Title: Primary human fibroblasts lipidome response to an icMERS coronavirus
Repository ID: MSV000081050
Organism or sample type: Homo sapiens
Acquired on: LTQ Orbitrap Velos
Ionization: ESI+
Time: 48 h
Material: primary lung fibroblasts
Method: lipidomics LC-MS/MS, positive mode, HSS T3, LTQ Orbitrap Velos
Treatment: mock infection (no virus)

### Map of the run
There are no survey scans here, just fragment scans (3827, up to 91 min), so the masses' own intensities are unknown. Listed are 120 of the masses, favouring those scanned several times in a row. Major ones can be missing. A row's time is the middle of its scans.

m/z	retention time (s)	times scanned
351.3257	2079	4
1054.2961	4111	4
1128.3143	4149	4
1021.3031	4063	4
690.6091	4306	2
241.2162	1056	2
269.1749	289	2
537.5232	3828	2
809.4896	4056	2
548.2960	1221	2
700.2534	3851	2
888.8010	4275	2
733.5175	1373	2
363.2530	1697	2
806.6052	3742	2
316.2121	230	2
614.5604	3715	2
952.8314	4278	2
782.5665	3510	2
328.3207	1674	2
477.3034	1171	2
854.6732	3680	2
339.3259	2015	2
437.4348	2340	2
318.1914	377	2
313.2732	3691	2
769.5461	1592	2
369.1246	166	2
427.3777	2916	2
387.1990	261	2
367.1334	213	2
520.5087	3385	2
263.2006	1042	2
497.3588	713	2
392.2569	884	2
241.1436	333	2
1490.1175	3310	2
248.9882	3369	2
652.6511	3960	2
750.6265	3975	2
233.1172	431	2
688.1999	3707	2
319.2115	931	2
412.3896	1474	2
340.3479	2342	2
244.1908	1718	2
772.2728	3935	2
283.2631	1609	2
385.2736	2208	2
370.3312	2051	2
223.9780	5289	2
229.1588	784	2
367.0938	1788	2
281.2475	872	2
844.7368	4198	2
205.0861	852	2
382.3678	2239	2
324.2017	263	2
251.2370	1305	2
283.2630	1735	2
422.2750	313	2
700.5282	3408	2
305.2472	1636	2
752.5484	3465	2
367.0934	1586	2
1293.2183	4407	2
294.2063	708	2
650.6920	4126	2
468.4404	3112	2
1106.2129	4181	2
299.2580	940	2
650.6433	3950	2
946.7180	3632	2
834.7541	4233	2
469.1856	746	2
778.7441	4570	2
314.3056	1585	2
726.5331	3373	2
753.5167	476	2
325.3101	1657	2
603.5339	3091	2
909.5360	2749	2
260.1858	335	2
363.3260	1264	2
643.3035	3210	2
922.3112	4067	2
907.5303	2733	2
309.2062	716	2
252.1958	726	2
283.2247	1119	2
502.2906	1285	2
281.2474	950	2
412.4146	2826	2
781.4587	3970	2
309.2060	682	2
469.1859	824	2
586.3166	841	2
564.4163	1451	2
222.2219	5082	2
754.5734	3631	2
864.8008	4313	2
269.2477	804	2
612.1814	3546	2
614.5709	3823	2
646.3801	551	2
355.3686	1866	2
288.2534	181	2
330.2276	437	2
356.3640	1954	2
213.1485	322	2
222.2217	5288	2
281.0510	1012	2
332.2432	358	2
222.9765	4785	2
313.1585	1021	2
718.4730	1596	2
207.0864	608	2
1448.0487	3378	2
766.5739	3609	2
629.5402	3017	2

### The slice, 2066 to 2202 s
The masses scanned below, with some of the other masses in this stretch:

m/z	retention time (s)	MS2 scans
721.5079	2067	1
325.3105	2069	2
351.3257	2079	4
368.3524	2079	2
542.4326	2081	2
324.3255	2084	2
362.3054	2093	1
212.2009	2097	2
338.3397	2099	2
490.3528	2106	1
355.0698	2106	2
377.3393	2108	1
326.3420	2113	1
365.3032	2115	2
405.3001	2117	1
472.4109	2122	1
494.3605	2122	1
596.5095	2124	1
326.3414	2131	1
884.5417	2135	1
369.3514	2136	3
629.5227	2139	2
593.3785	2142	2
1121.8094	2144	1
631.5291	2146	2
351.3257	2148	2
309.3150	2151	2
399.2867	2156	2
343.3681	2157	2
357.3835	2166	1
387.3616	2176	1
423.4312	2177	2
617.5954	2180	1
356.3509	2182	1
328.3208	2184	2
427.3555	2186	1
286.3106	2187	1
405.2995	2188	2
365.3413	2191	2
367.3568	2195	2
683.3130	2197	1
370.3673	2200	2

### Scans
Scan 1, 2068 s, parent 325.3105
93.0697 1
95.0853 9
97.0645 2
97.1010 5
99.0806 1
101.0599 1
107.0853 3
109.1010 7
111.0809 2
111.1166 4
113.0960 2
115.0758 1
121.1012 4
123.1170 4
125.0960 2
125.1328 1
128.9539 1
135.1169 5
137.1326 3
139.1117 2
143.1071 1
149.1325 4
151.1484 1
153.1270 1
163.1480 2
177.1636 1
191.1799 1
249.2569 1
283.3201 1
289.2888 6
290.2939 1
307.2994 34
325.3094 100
Likely formula C21H40O2 ([M+H]+, ion C21H41O2+). Class: Fatty Acyls.
Fragment ions:
  325.3094 = precursor
  307.2994 = C21H39O+ loss of H2O
  289.2888 = C21H37+ loss of 2 H2O
  177.1636 = C13H21+
  163.1480 = C12H19+
  149.1325 = C11H17+
  139.1117 = C9H15O+
  137.1326 = C10H17+
  135.1169 = C10H15+
  125.0960 = C8H13O+
  123.1170 = C9H15+
  121.1012 = C9H13+
  113.0960 = C7H13O+
  111.1166 = C8H15+
  111.0809 = C7H11O+
  109.1010 = C8H13+
  107.0853 = C8H11+
  97.1010 = C7H13+
  97.0645 = C6H9O+
  95.0853 = C7H11+
  93.0697 = C7H9+

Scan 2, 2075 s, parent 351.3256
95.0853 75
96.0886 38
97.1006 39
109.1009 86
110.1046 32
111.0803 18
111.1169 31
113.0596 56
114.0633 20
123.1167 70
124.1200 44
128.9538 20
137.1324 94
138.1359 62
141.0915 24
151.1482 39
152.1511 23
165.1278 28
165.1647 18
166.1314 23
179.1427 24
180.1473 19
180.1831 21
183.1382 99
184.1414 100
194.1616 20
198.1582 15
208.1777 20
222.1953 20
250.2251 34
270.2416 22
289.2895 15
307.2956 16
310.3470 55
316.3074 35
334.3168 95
The ion is C23H43O2+. This scan alone may not settle the call. Some main peaks are unassigned, so the spectrum may be mixed.

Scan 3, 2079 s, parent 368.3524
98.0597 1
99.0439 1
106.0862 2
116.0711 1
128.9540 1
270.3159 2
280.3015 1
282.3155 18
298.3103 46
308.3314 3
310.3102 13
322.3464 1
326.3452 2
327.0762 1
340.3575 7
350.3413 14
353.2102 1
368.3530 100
The ion is C23H46NO2+.
Fragment ions:
  368.3530 = precursor
  350.3413 = C23H44NO+ loss of H2O
  340.3575 = C22H46NO+ loss of CO
  310.3102 = C20H40NO+ loss of C3H6O
  308.3314 = C21H42N+ loss of C2H4O2
  298.3103 = C19H40NO+ loss of C4H6O
  282.3155 = C19H40N+ loss of C4H6O2
  270.3159 = C18H40N+ loss of C5H6O2

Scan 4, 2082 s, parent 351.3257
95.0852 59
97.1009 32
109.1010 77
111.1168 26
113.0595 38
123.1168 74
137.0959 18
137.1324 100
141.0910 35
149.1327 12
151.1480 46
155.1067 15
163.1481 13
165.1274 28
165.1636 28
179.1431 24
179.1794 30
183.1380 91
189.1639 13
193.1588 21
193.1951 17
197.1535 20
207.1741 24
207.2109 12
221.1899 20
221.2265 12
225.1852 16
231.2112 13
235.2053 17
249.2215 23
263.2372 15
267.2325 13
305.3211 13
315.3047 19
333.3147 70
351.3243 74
The ion is C23H43O2+.
Fragment ions:
  351.3243 = precursor
  333.3147 = C23H41O+ loss of H2O
  315.3047 = C23H39+ loss of 2 H2O
  305.3211 = C22H41+ loss of CH2O2
  267.2325 = C17H31O2+ loss of C6H12
  263.2372 = C18H31O+ loss of C5H12O
  249.2215 = C17H29O+
  235.2053 = C16H27O+
  225.1852 = C14H25O2+
  221.2265 = C16H29+
  221.1899 = C15H25O+
  207.2109 = C15H27+
  207.1741 = C14H23O+
  197.1535 = C12H21O2+
  193.1951 = C14H25+
  193.1588 = C13H21O+
  189.1639 = C14H21+
  183.1380 = C11H19O2+
  179.1794 = C13H23+
  179.1431 = C12H19O+
  165.1636 = C12H21+
  165.1274 = C11H17O+
  163.1481 = C12H19+
  155.1067 = C9H15O2+
  151.1480 = C11H19+
  149.1327 = C11H17+
  141.0910 = C8H13O2+
  137.1324 = C10H17+
  137.0959 = C9H13O+
  123.1168 = C9H15+
  113.0595 = C6H9O2+
  111.1168 = C8H15+
  109.1010 = C8H13+
  97.1009 = C7H13+
  95.0852 = C7H11+

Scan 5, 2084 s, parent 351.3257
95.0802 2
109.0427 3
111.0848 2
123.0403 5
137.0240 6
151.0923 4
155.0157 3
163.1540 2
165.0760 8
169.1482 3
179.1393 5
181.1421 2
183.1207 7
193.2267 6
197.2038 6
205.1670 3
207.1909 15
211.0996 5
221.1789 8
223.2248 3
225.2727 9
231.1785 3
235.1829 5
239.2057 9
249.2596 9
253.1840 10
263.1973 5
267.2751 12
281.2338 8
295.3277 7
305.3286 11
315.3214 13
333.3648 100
The ion is C23H43O2+. This scan alone may not settle the call. Some main peaks are unassigned, so the spectrum may be mixed.

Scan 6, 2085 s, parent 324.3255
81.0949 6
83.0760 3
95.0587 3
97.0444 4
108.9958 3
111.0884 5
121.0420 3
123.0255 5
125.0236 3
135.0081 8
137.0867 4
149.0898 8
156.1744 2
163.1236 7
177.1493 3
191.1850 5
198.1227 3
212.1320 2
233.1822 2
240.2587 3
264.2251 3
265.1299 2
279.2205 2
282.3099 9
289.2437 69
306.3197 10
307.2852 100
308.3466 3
Tentative composition C21H42NO+.

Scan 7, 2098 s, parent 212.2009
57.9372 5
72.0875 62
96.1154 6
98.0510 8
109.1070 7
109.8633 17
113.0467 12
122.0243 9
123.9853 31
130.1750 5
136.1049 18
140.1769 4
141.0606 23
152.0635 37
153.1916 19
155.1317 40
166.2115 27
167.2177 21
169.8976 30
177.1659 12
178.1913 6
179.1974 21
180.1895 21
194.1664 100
Tentative composition C13H26NO+. Some main peaks are unassigned, so the spectrum may be mixed.

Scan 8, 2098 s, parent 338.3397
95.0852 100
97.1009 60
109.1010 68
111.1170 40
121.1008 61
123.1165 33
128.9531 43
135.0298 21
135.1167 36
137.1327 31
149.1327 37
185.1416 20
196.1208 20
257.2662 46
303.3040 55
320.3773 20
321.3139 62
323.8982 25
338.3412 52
Tentative composition C22H44NO+. The call may need more than this one scan.
Fragment ions:
  338.3412 = precursor
  321.3139 = C22H41O+ loss of NH3
  303.3040 = C22H39+ loss of H2O + NH3
  149.1327 = C11H17+
  137.1327 = C10H17+
  135.1167 = C10H15+
  123.1165 = C9H15+
  121.1008 = C9H13+
  111.1170 = C8H15+
  109.1010 = C8H13+
  97.1009 = C7H13+
  95.0852 = C7H11+

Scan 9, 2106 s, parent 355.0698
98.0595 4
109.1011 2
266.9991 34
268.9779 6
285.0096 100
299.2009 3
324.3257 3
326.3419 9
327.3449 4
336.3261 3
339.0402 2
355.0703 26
Likely siloxane background ion.

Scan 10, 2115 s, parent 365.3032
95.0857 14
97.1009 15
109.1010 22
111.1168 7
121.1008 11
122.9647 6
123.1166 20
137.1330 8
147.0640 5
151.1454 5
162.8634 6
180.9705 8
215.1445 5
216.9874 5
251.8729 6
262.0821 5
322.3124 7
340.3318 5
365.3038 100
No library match. Formula candidates: C23H41O3+ 0.22. By mass alone: 137.1330 C10H17+, 123.1166 C9H15+, 121.1008 C9H13+, 111.1168 C8H15+, 109.1010 C8H13+, 97.1009 C7H13+, 95.0857 C7H11+.

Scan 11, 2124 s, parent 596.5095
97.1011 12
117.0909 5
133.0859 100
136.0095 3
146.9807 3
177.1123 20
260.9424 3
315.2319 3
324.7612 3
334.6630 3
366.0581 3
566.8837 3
[M+NH4]+ of C32H66O8; a weak lead is CCCCCCCCCCCCCCCCCCOCCOCCOCCOCCOCCOCCOCCO or something close to it. Class: Organooxygen compounds.
Candidates for C32H66O8 [M+NH4]+, with the chance of each:
  0.38 CCCCCCCCCCCCCCCCCCOCCOCCOCCOCCOCCOCCOCCO
  0.62 not listed
Fragment ions:
  117.0909 = C6H13O2+
  97.1011 = C7H13+

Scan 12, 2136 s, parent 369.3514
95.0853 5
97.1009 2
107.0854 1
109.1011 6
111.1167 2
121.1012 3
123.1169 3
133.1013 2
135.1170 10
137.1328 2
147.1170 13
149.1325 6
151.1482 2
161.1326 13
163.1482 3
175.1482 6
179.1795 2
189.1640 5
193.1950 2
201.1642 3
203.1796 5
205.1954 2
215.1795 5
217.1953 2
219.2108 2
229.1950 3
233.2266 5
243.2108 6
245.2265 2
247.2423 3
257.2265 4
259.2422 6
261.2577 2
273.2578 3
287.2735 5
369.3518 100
The ion is C27H45+. Class: Steroids and steroid derivatives.
Fragment ions:
  369.3518 = precursor
  287.2735 = C21H35+ loss of C6H10
  273.2578 = C20H33+ loss of C7H12
  261.2577 = C19H33+
  259.2422 = C19H31+
  257.2265 = C19H29+
  247.2423 = C18H31+
  245.2265 = C18H29+
  243.2108 = C18H27+
  233.2266 = C17H29+
  229.1950 = C17H25+
  219.2108 = C16H27+
  217.1953 = C16H25+
  215.1795 = C16H23+
  205.1954 = C15H25+
  203.1796 = C15H23+
  201.1642 = C15H21+
  193.1950 = C14H25+
  189.1640 = C14H21+
  179.1795 = C13H23+
  175.1482 = C13H19+
  163.1482 = C12H19+
  161.1326 = C12H17+
  151.1482 = C11H19+
  149.1325 = C11H17+
  147.1170 = C11H15+
  137.1328 = C10H17+
  135.1170 = C10H15+
  133.1013 = C10H13+
  123.1169 = C9H15+
  121.1012 = C9H13+
  111.1167 = C8H15+
  109.1011 = C8H13+
  107.0854 = C8H11+
  97.1009 = C7H13+
  95.0853 = C7H11+

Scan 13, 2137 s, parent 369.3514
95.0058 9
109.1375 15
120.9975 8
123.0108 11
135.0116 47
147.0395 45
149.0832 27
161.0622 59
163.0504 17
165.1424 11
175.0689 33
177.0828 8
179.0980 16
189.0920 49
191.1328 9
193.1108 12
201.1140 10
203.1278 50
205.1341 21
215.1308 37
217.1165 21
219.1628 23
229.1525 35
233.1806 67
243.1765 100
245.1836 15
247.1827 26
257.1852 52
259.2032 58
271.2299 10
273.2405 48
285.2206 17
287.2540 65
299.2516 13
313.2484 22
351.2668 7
The ion is C27H45+. This scan alone may not settle the call. Some main peaks are unassigned, so the spectrum may be mixed.

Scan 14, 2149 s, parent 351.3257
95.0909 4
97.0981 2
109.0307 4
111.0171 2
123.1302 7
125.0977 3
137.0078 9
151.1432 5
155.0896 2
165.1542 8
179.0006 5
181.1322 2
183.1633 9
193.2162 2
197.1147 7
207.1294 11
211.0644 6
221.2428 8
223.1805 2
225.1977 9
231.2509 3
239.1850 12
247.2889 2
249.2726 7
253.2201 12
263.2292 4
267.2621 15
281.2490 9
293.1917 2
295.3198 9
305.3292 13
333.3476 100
The ion is C23H43O2+. This scan alone may not settle the call. Some main peaks are unassigned, so the spectrum may be mixed.

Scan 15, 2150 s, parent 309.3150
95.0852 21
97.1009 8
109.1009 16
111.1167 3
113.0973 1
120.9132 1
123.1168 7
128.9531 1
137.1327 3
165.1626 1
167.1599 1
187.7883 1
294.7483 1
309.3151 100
A weak lead: FOH 21:2, C21H40O, [M+H]+.
Fragment ions:
  309.3151 = precursor
  137.1327 = C10H17+
  123.1168 = C9H15+
  111.1167 = C8H15+
  109.1009 = C8H13+
  97.1009 = C7H13+
  95.0852 = C7H11+

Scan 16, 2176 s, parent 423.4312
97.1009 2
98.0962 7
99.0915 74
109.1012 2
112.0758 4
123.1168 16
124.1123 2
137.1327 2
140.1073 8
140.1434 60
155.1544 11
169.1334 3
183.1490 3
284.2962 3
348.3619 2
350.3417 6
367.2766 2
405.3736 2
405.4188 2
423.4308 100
[M+H]+ of C27H54N2O; a weak lead is N-(2,2,6,6-tetramethylpiperidin-4-yl)octadecanamide, CCCCCCCCCCCCCCCCCC(=O)NC1CC(C)(C)NC(C)(C)C1 or something close to it.
Fragment ions:
  423.4308 = precursor
  350.3417 = C23H44NO+ loss of C4H11N
  169.1334 = C9H17N2O+
  155.1544 = C9H19N2+
  140.1434 = C9H18N+
  140.1073 = C8H14NO+
  123.1168 = C9H15+
  112.0758 = C6H10NO+
  99.0915 = C5H11N2+
  98.0962 = C6H12N+

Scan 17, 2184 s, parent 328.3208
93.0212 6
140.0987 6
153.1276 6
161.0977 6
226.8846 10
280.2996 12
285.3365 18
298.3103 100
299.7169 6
Tentative composition C20H42NO2+.
Fragment ions:
  298.3103 = C19H40NO+ loss of CH2O
  280.2996 = C19H38N+ loss of CH4O2
  153.1276 = C10H17O+

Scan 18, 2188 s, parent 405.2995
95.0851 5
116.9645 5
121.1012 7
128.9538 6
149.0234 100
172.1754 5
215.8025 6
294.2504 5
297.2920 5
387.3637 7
Tentative composition C25H41O4+. Class: Benzene and substituted derivatives. This scan alone may not settle the call.
Fragment ions:
  149.0234 = C8H5O3+
  121.1012 = C9H13+
  95.0851 = C7H11+

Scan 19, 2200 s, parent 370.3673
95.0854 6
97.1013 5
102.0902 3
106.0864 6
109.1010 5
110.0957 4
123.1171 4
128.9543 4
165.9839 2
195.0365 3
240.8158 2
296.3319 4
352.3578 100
Likely formula C23H47NO2 ([M+H]+, ion C23H48NO2+).
Fragment ions:
  352.3578 = C23H46NO+ loss of H2O
  109.1010 = C8H13+
  106.0864 = C4H12NO2+
  97.1013 = C7H13+
  95.0854 = C7H11+

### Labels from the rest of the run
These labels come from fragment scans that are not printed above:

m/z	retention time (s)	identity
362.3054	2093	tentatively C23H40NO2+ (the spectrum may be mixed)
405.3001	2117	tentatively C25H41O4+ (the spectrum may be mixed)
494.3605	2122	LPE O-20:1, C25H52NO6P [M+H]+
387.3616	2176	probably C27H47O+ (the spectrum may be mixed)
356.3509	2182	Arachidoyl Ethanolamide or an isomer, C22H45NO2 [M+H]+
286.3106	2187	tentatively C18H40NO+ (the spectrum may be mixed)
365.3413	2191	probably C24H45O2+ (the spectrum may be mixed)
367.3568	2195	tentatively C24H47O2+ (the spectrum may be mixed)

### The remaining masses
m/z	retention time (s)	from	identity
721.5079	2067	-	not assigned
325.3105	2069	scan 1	probably C21H40O2 [M+H]+
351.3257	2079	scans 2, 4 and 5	probably C23H43O2+ (the spectrum may be mixed)
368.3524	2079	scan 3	C23H46NO2+
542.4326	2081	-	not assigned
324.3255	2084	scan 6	tentatively C21H42NO+
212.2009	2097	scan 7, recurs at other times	tentatively C13H26NO+ (the spectrum may be mixed) (perhaps background, or a peak's tail)
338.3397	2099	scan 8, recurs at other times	tentatively C22H44NO+ (perhaps background, or a peak's tail)
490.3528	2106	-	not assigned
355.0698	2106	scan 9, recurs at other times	probably a siloxane background ion (perhaps background, or a peak's tail)
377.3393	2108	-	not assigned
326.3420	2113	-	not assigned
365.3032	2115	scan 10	not assigned
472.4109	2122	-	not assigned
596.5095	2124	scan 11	tentatively CCCCCCCCCCCCCCCCCCOCCOCCOCCOCCOCCOCCOCCO or an isomer, C32H66O8 [M+NH4]+, usually a lab contaminant
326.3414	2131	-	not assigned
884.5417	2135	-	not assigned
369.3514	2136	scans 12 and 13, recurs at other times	C27H45+ (perhaps background, or a peak's tail)
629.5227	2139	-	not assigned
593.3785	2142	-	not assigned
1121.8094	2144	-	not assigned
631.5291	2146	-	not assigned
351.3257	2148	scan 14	probably C23H43O2+ (the spectrum may be mixed)
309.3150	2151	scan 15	tentatively FOH 21:2, C21H40O [M+H]+
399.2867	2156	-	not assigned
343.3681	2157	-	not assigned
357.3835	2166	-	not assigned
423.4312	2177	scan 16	tentatively N-(2,2,6,6-tetramethylpiperidin-4-yl)octadecanamide or an isomer, C27H54N2O [M+H]+, usually a lab contaminant
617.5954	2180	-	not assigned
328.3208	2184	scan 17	tentatively C20H42NO2+
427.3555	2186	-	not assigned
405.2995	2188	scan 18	tentatively C25H41O4+
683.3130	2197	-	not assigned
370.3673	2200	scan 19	probably C23H47NO2 [M+H]+